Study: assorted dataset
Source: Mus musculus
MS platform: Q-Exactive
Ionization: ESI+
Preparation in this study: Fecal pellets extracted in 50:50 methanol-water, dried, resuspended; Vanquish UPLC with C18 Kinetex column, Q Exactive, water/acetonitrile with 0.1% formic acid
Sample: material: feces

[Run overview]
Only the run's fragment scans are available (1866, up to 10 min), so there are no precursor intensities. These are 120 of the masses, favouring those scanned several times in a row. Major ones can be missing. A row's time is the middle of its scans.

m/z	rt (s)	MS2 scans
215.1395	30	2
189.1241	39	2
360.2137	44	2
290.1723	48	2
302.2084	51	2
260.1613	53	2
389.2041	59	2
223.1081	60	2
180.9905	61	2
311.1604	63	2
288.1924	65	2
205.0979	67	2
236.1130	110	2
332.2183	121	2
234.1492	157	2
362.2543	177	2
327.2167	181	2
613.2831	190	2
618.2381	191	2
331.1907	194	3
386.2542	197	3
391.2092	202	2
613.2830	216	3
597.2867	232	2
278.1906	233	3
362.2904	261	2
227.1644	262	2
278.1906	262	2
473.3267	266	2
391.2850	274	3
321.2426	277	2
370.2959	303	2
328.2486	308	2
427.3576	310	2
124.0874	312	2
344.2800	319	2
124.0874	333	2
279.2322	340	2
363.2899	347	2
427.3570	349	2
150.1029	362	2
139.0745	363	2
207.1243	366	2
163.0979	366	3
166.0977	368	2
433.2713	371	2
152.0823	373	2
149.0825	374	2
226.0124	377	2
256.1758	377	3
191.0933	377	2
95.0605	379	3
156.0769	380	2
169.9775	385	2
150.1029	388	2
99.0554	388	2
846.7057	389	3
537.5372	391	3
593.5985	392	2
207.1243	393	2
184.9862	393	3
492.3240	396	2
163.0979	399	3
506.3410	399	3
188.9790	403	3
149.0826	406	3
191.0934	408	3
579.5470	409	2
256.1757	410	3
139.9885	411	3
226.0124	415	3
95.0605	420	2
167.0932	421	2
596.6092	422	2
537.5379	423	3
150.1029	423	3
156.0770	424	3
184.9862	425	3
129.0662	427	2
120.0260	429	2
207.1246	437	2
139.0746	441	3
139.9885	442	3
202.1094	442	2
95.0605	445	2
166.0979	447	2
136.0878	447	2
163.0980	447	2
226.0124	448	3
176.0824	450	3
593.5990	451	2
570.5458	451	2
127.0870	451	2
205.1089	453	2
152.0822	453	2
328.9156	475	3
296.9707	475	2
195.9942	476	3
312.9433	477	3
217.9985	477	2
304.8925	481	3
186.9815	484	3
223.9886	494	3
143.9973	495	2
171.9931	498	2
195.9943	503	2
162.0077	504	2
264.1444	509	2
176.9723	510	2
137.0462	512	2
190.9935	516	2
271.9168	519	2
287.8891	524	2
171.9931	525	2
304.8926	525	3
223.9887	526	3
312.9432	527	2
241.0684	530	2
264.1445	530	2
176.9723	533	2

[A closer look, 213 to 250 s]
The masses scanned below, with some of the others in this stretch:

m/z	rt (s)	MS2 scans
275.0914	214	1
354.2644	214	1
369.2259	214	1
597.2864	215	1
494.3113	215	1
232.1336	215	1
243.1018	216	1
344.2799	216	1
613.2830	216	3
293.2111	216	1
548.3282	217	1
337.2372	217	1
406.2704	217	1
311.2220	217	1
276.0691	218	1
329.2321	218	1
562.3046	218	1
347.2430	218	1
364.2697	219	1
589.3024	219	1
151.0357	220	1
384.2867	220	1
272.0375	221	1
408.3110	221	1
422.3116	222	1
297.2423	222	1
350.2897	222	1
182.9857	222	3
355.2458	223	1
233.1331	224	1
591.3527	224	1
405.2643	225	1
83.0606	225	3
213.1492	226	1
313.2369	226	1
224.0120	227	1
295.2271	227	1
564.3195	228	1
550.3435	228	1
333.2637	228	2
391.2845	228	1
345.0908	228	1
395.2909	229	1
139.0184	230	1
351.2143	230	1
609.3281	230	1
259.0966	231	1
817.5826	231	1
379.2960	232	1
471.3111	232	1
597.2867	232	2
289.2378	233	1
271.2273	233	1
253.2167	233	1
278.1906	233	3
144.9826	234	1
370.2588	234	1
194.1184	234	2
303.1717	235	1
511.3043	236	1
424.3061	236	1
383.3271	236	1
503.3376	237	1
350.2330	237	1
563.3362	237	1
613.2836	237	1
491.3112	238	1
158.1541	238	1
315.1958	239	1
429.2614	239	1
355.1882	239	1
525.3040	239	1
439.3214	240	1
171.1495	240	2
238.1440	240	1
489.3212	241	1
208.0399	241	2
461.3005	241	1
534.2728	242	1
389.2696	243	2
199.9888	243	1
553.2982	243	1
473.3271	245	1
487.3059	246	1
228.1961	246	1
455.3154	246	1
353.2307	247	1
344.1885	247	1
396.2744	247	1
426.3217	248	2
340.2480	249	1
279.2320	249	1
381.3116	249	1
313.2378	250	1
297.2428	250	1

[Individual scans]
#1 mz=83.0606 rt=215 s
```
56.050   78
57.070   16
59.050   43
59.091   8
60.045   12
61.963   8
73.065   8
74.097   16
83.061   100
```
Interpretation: Tentatively Fomepizole, Cc1cn[nH]c1 (C4H6N2, [M+H]+).

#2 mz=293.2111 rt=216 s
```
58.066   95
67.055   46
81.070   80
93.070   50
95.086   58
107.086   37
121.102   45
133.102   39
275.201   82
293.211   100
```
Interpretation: Composition C18H29O3+; not identified further. Class: Fatty Acyls.
Peaks:
67.055 C5H7+
81.070 C6H9+
93.070 C7H9+
95.086 C7H11+
107.086 C8H11+
121.102 C9H13+
133.102 C10H13+
275.201 C18H27O2+ (H2O lost)
293.211 C18H29O3+ precursor

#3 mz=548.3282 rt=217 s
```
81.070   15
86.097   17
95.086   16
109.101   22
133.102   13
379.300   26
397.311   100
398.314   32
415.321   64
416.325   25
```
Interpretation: Tentative composition C27H50NO8S+.

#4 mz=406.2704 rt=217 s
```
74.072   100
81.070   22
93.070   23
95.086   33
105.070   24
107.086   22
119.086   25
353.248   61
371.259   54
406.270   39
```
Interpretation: Tentative composition C22H36N3O4+. A better scan would help confirm this.
Peaks:
81.070 C6H9+
93.070 C7H9+
95.086 C7H11+
105.070 C8H9+
107.086 C8H11+
119.086 C9H11+
353.248 C22H31N3O+•
371.259 C22H33N3O2+•
406.270 C22H36N3O4+ precursor

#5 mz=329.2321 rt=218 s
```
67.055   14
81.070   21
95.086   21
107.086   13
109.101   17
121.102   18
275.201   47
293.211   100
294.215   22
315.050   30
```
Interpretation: C18H33O5+; most likely C18H32O5 as [M+H]+. No structure assigned. Class: Fatty Acyls.
Peaks:
67.055 C5H7+
81.070 C6H9+
95.086 C7H11+
107.086 C8H11+
109.101 C8H13+
121.102 C9H13+
275.201 C18H27O2+ (3 H2O lost)
293.211 C18H29O3+ (2 H2O lost)

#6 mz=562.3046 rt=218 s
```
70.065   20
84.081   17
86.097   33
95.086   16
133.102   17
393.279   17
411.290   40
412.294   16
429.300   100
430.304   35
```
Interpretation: Composition C27H48NO9S+; not identified further. Class: Steroids and steroid derivatives.
Peaks:
95.086 C7H11+
133.102 C10H13+

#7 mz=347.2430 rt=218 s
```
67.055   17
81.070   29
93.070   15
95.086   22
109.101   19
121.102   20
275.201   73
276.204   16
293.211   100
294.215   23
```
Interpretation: C18H35O6+; most likely C18H34O6 as [M+H]+. No structure assigned. Class: Fatty Acyls.
Peaks:
67.055 C5H7+
81.070 C6H9+
93.070 C7H9+
95.086 C7H11+
109.101 C8H13+
121.102 C9H13+
275.201 C18H27O2+
293.211 C18H29O3+ (3 H2O lost)

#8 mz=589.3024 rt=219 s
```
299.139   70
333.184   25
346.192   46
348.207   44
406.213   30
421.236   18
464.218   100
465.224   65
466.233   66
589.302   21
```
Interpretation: C33H41N4O6+; most likely C33H40N4O6 as [M+H]+. No structure assigned. Class: Tetrapyrroles and derivatives.
Peaks:
299.139 C17H19N2O3+
333.184 C21H23N3O+•
346.192 C22H24N3O+
348.207 C22H26N3O+
406.213 C24H28N3O3+
421.236 C22H33N2O6+
464.218 C26H30N3O5+
466.233 C26H32N3O5+
589.302 C33H41N4O6+ precursor
Ranked candidates for C33H40N4O6 [M+H]+:
0.13 CC=C1C(=CC2=NC(=Cc3[nH]c(CC4NC(=O)C(CC)=C4C)c(C)c3CCC(=O)O)C(CCC(=O)O)=C2C)NC(=O)C1C (in silico)
0.87 something else

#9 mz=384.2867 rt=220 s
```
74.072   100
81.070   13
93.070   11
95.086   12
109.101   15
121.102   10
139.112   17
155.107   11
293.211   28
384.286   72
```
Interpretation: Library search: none. Formula candidates: C20H38N3O4+, score 0.59. The first would be C20H37N3O4 as [M+H]+. If C20H38N3O4+: fragments: 293.211 C18H29O3+, 155.107 C9H15O2+, 139.112 C9H15O+, 121.102 C9H13+, 109.101 C8H13+, 95.086 C7H11+, 93.070 C7H9+, 81.070 C6H9+.

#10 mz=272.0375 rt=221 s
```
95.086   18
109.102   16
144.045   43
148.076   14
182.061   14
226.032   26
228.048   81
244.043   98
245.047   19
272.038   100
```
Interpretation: C14H10NO3S+; most likely C14H9NO3S as [M+H]+. No structure assigned.
Peaks:
144.045 C9H6NO+
182.061 C12H8NO+ (C2H2O2S lost)
226.032 C13H8NOS+ (CH2O2 lost)
228.048 C13H10NOS+ (CO2 lost)
244.043 C13H10NO2S+ (CO lost)
272.038 C14H10NO3S+ precursor
Ranked candidates for C14H9NO3S [M+H]+:
0.05 O=C(O)c1cc(-c2cccs2)nc2ccc(O)cc12 (in silico)
0.05 5-(6-hydroxyquinolin-2-yl)thiophene-2-carboxylic acid, O=C(O)c1ccc(-c2ccc3cc(O)ccc3n2)s1
0.90 something else

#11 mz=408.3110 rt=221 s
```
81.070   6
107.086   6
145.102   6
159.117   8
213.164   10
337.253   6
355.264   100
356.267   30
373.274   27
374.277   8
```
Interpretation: [M+NH4]+ of C24H38O4; a weak lead is 7alpha-hydroxy-3-oxo-5beta-cholan-24-oate, CC(CCC(=O)O)C1CCC2C3C(O)CC4CC(=O)CCC4(C)C3CCC12C or something close to it. Class: Steroids and steroid derivatives.
Peaks:
81.070 C6H9+
107.086 C8H11+
145.102 C11H13+
159.117 C12H15+
213.164 C16H21+
337.253 C24H33O+
355.264 C24H35O2+ (2 H2O + NH3 lost)
373.274 C24H37O3+ (H2O + NH3 lost)

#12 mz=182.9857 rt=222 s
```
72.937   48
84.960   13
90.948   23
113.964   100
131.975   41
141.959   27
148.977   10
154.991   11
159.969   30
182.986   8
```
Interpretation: Likely inorganic or metal-containing ion.

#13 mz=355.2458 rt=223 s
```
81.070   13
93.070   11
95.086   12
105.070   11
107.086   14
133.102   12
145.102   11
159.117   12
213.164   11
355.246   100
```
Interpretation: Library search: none. Formula candidates: C24H35S+, score 0.14; C18H36NaO5+, score 0.11. Small ions: 159.117 C12H15+, 145.102 C11H13+, 133.102 C10H13+, 107.086 C8H11+, 105.070 C8H9+, 95.086 C7H11+, 93.070 C7H9+, 81.070 C6H9+.

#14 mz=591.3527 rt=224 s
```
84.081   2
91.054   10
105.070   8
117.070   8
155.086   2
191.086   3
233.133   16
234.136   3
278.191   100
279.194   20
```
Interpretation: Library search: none. No formula scored well. Small ions: 117.070 C9H9+, 105.070 C8H9+, 91.054 C7H7+.

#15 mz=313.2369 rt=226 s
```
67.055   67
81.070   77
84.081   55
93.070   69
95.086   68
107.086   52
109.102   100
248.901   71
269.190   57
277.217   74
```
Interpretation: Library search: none. No formula scored well. Precursor loses 2 H2O to 277.217. Small ions: 109.102 C8H13+, 107.086 C8H11+, 95.086 C7H11+, 93.070 C7H9+, 84.081 C5H10N+, 81.070 C6H9+, 67.055 C5H7+. Often a marker: 84.081 (lysine or pipecolate immonium); isomers are possible.

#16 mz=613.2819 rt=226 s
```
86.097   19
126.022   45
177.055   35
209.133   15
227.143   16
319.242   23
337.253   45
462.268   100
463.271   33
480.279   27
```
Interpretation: C26H49N2O10S2+; most likely C26H45NO10S2 as [M+NH4]+. No structure assigned. Class: Steroids and steroid derivatives.
Peaks:
86.097 C5H12N+
126.022 C2H8NO3S+
177.055 C10H9O3+
227.143 C16H19O+
Ranked candidates for C26H45NO10S2 [M+NH4]+:
0.11 3-Sulfocholyltaurine, CC(CCC(=O)NCCS(=O)(=O)O)C1CCC2C3C(O)CC4CC(OS(=O)(=O)O)CCC4(C)C3CC(O)C12C
0.89 something else

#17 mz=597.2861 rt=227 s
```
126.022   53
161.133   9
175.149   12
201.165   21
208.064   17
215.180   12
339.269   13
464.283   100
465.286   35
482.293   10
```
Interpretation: Likely Taurochenodeoxycholic acid 3-sulfate, CC(CCC(=O)NCCS(=O)(=O)O)C1CCC2C3C(O)CC4CC(OS(=O)(=O)O)CCC4(C)C3CCC12C or a close isomer (C26H45NO9S2, [M+NH4]+). Class: Steroids and steroid derivatives.
Peaks:
126.022 C2H8NO3S+
161.133 C12H17+
175.149 C13H19+
201.165 C15H21+
208.064 C7H14NO4S+
215.180 C16H23+
339.269 C24H35O+
Ranked candidates for C26H45NO9S2 [M+NH4]+:
0.38 Taurochenodeoxycholic acid 3-sulfate, CC(CCC(=O)NCCS(=O)(=O)O)C1CCC2C3C(O)CC4CC(OS(=O)(=O)O)CCC4(C)C3CCC12C
0.12 Taurochenodeoxycholic acid 7-sulfate, CC(CCC(=O)NCCS(=O)(=O)O)C1CCC2C3C(OS(=O)(=O)O)CC4CC(O)CCC4(C)C3CCC12C
0.09 taurodeoxycholic acid 3-sulfate, CC(CCC(=O)NCCS(=O)(=O)O)C1CCC2C3CCC4CC(OS(=O)(=O)O)CCC4(C)C3CC(O)C12C
0.41 something else

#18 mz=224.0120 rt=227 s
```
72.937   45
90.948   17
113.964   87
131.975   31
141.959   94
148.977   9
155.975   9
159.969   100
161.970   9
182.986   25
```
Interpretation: Likely inorganic or metal-containing ion.

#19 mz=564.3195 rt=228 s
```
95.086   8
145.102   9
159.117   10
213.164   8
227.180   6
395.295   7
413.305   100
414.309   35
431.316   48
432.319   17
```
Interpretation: C27H50NO9S+; most likely C27H46O9S as [M+NH4]+. No structure assigned.

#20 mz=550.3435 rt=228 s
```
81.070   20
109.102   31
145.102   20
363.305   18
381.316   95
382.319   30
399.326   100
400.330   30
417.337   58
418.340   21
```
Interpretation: C27H52NO8S+; most likely C27H48O8S as [M+NH4]+. No structure assigned.

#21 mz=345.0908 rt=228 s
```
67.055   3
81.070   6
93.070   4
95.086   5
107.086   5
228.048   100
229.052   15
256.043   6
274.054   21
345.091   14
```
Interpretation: C17H17N2O4S+; most likely C17H16N2O4S as [M+H]+. No structure assigned. A better scan would help confirm this.
Peaks:
81.070 C6H9+
95.086 C7H11+
107.086 C8H11+
228.048 C13H10NOS+
256.043 C14H10NO2S+ (C3H7NO2 lost)
274.054 C14H12NO3S+ (C3H5NO lost)
345.091 C17H17N2O4S+ precursor

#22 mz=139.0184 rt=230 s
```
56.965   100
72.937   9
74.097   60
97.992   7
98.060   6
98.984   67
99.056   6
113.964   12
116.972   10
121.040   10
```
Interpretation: Likely inorganic or metal-containing ion. A better scan would help confirm this.

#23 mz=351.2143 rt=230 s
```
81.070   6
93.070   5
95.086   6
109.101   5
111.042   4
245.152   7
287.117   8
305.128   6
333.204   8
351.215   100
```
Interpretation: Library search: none. No formula scored well. Precursor loses H2O to 333.204. Small ions: 109.101 C8H13+, 95.086 C7H11+, 93.070 C7H9+, 81.070 C6H9+.

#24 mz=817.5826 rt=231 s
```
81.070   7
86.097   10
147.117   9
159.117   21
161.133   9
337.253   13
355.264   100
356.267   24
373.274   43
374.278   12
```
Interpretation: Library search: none. No formula scored well. Small ions: 161.133 C12H17+, 159.117 C12H15+, 147.117 C11H15+, 86.097 C5H12N+, 81.070 C6H9+.

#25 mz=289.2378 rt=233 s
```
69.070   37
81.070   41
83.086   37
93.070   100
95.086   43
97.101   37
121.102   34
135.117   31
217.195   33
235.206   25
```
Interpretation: C16H33O4+; most likely C16H32O4 as [M+H]+. No structure assigned. Class: Fatty Acyls.
Peaks:
69.070 C5H9+
81.070 C6H9+
83.086 C6H11+
93.070 C7H9+
95.086 C7H11+
97.101 C7H13+
121.102 C9H13+
135.117 C10H15+
217.195 C16H25+
235.206 C16H27O+ (3 H2O lost)
Ranked candidates for C16H32O4 [M+H]+:
0.13 10,16-dihydroxyhexadecanoic acid, O=C(O)CCCCCCCCC(O)CCCCCCO
0.05 9,16-dihydroxy-palmitic acid, O=C(O)CCCCCCCC(O)CCCCCCCO
0.03 11,16-dihydroxyhexadecanoic acid, O=C(O)CCCCCCCCCC(O)CCCCCO
0.79 something else

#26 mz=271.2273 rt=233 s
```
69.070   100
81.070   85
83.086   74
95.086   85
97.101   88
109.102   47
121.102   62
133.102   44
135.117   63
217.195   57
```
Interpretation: Appears at about the same time as scan 25, and the two masses fit one molecule, C16H32O4, as [M+H]+ there and [M+H-H2O]+ here. So this ion is probably C16H31O3+.
Peaks:
69.070 C5H9+
81.070 C6H9+
83.086 C6H11+
95.086 C7H11+
97.101 C7H13+
109.102 C8H13+
121.102 C9H13+
133.102 C10H13+
135.117 C10H15+
217.195 C16H25+ (3 H2O lost)

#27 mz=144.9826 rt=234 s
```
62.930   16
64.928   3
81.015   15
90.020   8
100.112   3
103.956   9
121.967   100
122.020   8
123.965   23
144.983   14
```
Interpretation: Likely inorganic or metal-containing ion.

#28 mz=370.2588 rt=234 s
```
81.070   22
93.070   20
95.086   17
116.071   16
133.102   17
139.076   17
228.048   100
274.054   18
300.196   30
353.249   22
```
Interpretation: Tentative composition C20H36NO5+.
Peaks:
81.070 C6H9+
93.070 C7H9+
95.086 C7H11+
133.102 C10H13+
139.076 C8H11O2+
300.196 C19H26NO2+

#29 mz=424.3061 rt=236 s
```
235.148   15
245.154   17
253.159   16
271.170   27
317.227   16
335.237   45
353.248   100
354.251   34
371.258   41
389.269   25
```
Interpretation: Tentatively 7-Ketodeoxycholic acid, CC(CCC(=O)O)C1CCC2C3C(=O)CC4CC(O)CCC4(C)C3CC(O)C12C (C24H38O5, [M+NH4]+). Class: Steroids and steroid derivatives.
Peaks:
335.237 C24H31O+
353.248 C24H33O2+
371.258 C24H35O3+ (2 H2O + NH3 lost)
389.269 C24H37O4+ (H2O + NH3 lost)
Ranked candidates for C24H38O5 [M+NH4]+:
0.66 7-Ketodeoxycholic acid, CC(CCC(=O)O)C1CCC2C3C(=O)CC4CC(O)CCC4(C)C3CC(O)C12C
0.34 something else

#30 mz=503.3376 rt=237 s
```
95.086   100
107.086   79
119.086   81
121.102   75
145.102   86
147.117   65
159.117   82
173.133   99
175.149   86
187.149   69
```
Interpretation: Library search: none. No formula scored well. Small ions: 173.133 C13H17+, 159.117 C12H15+, 147.117 C11H15+, 145.102 C11H13+, 121.102 C9H13+, 119.086 C9H11+, 107.086 C8H11+, 95.086 C7H11+.

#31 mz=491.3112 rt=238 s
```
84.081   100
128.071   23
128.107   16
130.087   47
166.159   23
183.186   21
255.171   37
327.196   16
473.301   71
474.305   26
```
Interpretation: Tentative composition C27H43N2O6+.
Peaks:
84.081 C5H10N+
128.071 C6H10NO2+
128.107 C7H14NO+
130.087 C6H12NO2+
166.159 C11H20N+
183.186 C11H23N2+
255.171 C13H23N2O3+
327.196 C21H27O3+
473.301 C27H41N2O5+ (H2O lost)

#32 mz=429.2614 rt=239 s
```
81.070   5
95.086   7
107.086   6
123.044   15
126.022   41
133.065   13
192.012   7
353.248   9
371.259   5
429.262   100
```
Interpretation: Elutes with scan 29, and together they fit one molecule, C24H38O5, as [M+NH4]+ there and [M+Na]+ here. So this ion is probably C24H38NaO5+.
Peaks:
81.070 C6H9+
95.086 C7H11+
107.086 C8H11+
123.044 C7H7O2+
133.065 C9H9O+
353.248 C24H33O2+
371.259 C24H35O3+
429.262 C24H38NaO5+ precursor
Ranked candidates for C24H38O5 [M+Na]+:
0.32 3-Dehydrocholic acid, CC(CCC(=O)O)C1CCC2C3C(O)CC4CC(=O)CCC4(C)C3CC(O)C12C
0.04 CC(CCC(=O)O)C1CC(=O)C2C3CCC4CC(O)CCC4(C)C3CC(O)C12C
0.03 3alpha,6beta,7beta-Trihydroxy-5beta-chol-22-en-24-oic Acid, CC(C=CC(=O)O)C1CCC2C3C(O)C(O)C4CC(O)CCC4(C)C3CCC12C
0.61 something else

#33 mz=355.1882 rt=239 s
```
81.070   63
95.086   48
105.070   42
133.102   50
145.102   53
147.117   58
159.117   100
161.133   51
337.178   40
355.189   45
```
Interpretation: C20H28NaO4+; most likely C20H28O4 as [M+Na]+. No structure assigned.
Peaks:
81.070 C6H9+
95.086 C7H11+
105.070 C8H9+
133.102 C10H13+
145.102 C11H13+
147.117 C11H15+
159.117 C12H15+
161.133 C12H17+
337.178 C20H26NaO3+ (H2O lost)
355.189 C20H28NaO4+ precursor

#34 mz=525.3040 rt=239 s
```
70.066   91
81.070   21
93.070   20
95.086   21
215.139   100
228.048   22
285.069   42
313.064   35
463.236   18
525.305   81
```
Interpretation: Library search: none. No formula scored well. Small ions: 95.086 C7H11+, 93.070 C7H9+, 81.070 C6H9+, 70.066 C4H8N+. Often a marker: 70.066 (proline immonium); isomers are possible.

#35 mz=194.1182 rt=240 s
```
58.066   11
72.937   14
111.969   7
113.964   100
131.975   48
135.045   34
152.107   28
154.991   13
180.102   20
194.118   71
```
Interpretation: Tentative composition C11H16NO2+. Much of the strong signal is not assigned to this ion.

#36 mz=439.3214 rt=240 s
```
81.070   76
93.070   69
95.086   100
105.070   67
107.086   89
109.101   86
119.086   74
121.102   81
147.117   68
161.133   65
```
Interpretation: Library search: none. No formula scored well. Small ions: 161.133 C12H17+, 147.117 C11H15+, 121.102 C9H13+, 119.086 C9H11+, 109.101 C8H13+, 107.086 C8H11+, 105.070 C8H9+, 95.086 C7H11+, 93.070 C7H9+, 81.070 C6H9+.

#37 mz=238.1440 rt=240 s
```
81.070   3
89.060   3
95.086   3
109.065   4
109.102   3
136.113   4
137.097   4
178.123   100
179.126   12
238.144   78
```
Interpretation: C13H20NO3+; most likely C13H19NO3 as [M+H]+. No structure assigned.
Peaks:
109.065 C7H9O+
178.123 C11H16NO+ (C2H4O2 lost)
238.144 C13H20NO3+ precursor

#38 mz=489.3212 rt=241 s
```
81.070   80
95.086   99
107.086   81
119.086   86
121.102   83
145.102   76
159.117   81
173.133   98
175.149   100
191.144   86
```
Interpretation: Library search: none. No formula scored well. Small ions: 173.133 C13H17+, 159.117 C12H15+, 145.102 C11H13+, 121.102 C9H13+, 119.086 C9H11+, 107.086 C8H11+, 95.086 C7H11+, 81.070 C6H9+.

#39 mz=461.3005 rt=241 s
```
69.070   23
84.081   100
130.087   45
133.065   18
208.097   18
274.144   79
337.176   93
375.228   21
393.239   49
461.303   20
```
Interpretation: C26H41N2O5+; most likely C26H40N2O5 as [M+H]+. No structure assigned.
Peaks:
69.070 C5H9+
84.081 C5H10N+
130.087 C6H12NO2+
133.065 C9H9O+
208.097 C11H14NO3+
274.144 C16H20NO3+
337.176 C17H25N2O5+
375.228 C21H31N2O4+ (C5H10O lost)
393.239 C21H33N2O5+ (C5H8 lost)
461.303 C26H41N2O5+ precursor

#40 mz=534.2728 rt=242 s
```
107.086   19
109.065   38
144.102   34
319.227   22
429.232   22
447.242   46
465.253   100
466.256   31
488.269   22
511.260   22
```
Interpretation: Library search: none. Formula candidates: C25H44NO9S+, score 0.35. Precursor loses CH2O2 to 488.269. Small ions: 144.102 C7H14NO2+, 109.065 C7H9O+, 107.086 C8H11+.

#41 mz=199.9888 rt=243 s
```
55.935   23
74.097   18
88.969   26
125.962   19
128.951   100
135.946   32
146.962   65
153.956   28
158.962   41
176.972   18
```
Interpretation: Likely inorganic or metal-containing ion.

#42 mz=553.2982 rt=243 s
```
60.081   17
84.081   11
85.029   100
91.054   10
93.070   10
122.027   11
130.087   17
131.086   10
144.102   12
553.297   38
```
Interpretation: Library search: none. No formula scored well. Small ions: 144.102 C7H14NO2+, 131.086 C10H11+, 130.087 C6H12NO2+, 93.070 C7H9+, 91.054 C7H7+, 85.029 C4H5O2+, 84.081 C5H10N+, 60.081 C3H10N+. Often a marker: 85.029 (the acylcarnitine marker); isomers are possible.

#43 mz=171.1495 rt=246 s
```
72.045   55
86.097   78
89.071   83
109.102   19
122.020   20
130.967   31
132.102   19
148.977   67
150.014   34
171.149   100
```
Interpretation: Composition C9H19N2O+; not identified further. A better scan would help confirm this.

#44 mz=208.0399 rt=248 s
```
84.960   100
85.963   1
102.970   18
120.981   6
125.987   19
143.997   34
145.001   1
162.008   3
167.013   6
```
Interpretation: Probably not a sample metabolite as such: calcium adduct ion, CaC7H10N3O2+.

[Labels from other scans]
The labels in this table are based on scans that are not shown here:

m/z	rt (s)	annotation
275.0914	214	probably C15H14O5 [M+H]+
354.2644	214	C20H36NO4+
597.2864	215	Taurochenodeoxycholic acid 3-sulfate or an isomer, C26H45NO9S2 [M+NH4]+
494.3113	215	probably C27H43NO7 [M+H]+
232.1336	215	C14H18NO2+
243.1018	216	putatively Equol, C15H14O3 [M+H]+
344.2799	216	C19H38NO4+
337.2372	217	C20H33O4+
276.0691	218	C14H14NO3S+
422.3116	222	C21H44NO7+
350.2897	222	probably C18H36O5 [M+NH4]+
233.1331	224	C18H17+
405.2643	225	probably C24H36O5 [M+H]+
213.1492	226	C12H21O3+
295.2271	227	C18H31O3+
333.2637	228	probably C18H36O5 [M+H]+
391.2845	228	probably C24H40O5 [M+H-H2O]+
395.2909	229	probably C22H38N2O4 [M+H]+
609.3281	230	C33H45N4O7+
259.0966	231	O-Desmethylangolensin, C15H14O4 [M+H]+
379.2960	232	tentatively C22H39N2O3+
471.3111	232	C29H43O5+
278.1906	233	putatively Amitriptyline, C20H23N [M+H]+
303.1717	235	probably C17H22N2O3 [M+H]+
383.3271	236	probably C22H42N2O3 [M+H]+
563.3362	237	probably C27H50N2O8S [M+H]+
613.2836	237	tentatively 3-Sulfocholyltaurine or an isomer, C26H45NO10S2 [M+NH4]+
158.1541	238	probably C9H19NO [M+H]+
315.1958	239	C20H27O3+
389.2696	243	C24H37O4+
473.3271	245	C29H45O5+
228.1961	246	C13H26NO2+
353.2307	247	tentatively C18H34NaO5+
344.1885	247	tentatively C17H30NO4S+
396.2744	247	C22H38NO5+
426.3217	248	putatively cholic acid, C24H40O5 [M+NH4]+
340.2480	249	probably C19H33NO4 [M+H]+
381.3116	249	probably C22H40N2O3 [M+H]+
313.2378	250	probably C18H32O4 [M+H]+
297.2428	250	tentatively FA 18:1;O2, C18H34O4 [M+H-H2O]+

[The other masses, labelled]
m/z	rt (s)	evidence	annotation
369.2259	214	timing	probably [M+Na]+ of the molecule that gives 347.2430 (C18H34O6)
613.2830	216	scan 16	probably C26H45NO10S2 [M+NH4]+
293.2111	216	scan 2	C18H29O3+
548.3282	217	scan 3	tentatively C27H50NO8S+
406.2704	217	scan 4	tentatively C22H36N3O4+
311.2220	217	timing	probably [M+H-2H2O]+ of the molecule that gives 347.2430 (C18H34O6)
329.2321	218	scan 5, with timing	probably [M+H-H2O]+ of the molecule that gives 347.2430 (C18H34O6)
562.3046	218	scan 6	C27H48NO9S+
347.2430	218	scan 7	probably C18H34O6 [M+H]+
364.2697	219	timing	probably [M+NH4]+ of the molecule that gives 347.2430 (C18H34O6)
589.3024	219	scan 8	probably C33H40N4O6 [M+H]+
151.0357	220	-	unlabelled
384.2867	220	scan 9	unlabelled
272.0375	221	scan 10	probably C14H9NO3S [M+H]+
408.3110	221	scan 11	tentatively 7alpha-hydroxy-3-oxo-5beta-cholan-24-oate or an isomer, C24H38O4 [M+NH4]+
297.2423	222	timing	probably [M+H-2H2O]+ of the molecule that gives 350.2897 (C18H36O5)
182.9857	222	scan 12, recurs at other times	probably an inorganic or metal-containing ion (perhaps background, or a peak's tail)
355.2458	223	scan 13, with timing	probably [M+Na]+ of the molecule that gives 350.2897 (C18H36O5)
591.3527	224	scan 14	unlabelled
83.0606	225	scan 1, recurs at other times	tentatively Fomepizole, C4H6N2 [M+H]+ (perhaps background, or a peak's tail)
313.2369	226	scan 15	unlabelled
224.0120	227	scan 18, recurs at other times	probably an inorganic or metal-containing ion (perhaps background, or a peak's tail)
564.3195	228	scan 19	probably C27H46O9S [M+NH4]+
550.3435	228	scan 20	probably C27H48O8S [M+NH4]+
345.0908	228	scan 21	probably C17H16N2O4S [M+H]+
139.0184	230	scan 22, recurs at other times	probably an inorganic or metal-containing ion (perhaps background, or a peak's tail)
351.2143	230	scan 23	unlabelled
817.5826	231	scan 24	unlabelled
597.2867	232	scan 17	likely Taurochenodeoxycholic acid 3-sulfate or an isomer, C26H45NO9S2 [M+NH4]+
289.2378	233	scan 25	probably C16H32O4 [M+H]+
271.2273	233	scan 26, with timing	probably [M+H-H2O]+ of the molecule that gives 289.2378 (C16H32O4)
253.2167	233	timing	probably [M+H-2H2O]+ of the molecule that gives 289.2378 (C16H32O4)
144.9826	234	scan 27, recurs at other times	probably an inorganic or metal-containing ion (perhaps background, or a peak's tail)
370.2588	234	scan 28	tentatively C20H36NO5+
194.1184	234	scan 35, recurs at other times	tentatively C11H16NO2+ (the spectrum may be mixed) (perhaps background, or a peak's tail)
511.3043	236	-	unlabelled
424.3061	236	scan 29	tentatively 7-Ketodeoxycholic acid, C24H38O5 [M+NH4]+
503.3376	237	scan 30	unlabelled
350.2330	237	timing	probably [M+NH4]+ of the molecule that gives 355.1882 (C20H28O4)
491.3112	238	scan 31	tentatively C27H43N2O6+
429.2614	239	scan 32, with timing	probably [M+Na]+ of the molecule that gives 424.3061 (tentatively 7-Ketodeoxycholic acid)
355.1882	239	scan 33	probably C20H28O4 [M+Na]+
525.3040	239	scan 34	unlabelled
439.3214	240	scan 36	unlabelled
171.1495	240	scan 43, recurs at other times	probably C9H19N2O+ (perhaps background, or a peak's tail)
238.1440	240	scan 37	probably C13H19NO3 [M+H]+
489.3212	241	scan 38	unlabelled
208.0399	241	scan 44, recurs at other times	probably a calcium adduct ion (perhaps background, or a peak's tail)
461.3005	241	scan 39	probably C26H40N2O5 [M+H]+
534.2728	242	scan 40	unlabelled
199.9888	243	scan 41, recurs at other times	probably an inorganic or metal-containing ion (perhaps background, or a peak's tail)
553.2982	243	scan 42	unlabelled
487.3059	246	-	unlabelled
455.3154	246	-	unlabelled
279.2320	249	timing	probably [M+H-2H2O]+ of the molecule that gives 297.2428 (tentatively FA 18:1;O2)

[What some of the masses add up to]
- At 218 s, 5 masses probably come from one molecule, C18H34O6: 347.2430 [M+H]+, 369.2259 [M+Na]+, 364.2697 [M+NH4]+, 329.2321 [M+H-H2O]+ and 311.2220 [M+H-2H2O]+.
- At 222 s, 3 masses probably come from one molecule, C18H36O5: 350.2897 [M+NH4]+, 355.2458 [M+Na]+ and 297.2423 [M+H-2H2O]+.
- At 233 s, 3 masses probably come from one molecule, C16H32O4: 289.2378 [M+H]+, 271.2273 [M+H-H2O]+ and 253.2167 [M+H-2H2O]+.
- At 236 s, 2 masses probably come from one molecule, tentatively 7-Ketodeoxycholic acid (C24H38O5): 424.3061 [M+NH4]+ and 429.2614 [M+Na]+.
- At 239 s, 2 masses probably come from one molecule, C20H28O4: 355.1882 [M+Na]+ and 350.2330 [M+NH4]+.
- At 250 s, 2 masses probably come from one molecule, tentatively FA 18:1;O2 (C18H34O4): 297.2428 [M+H-H2O]+ and 279.2320 [M+H-2H2O]+.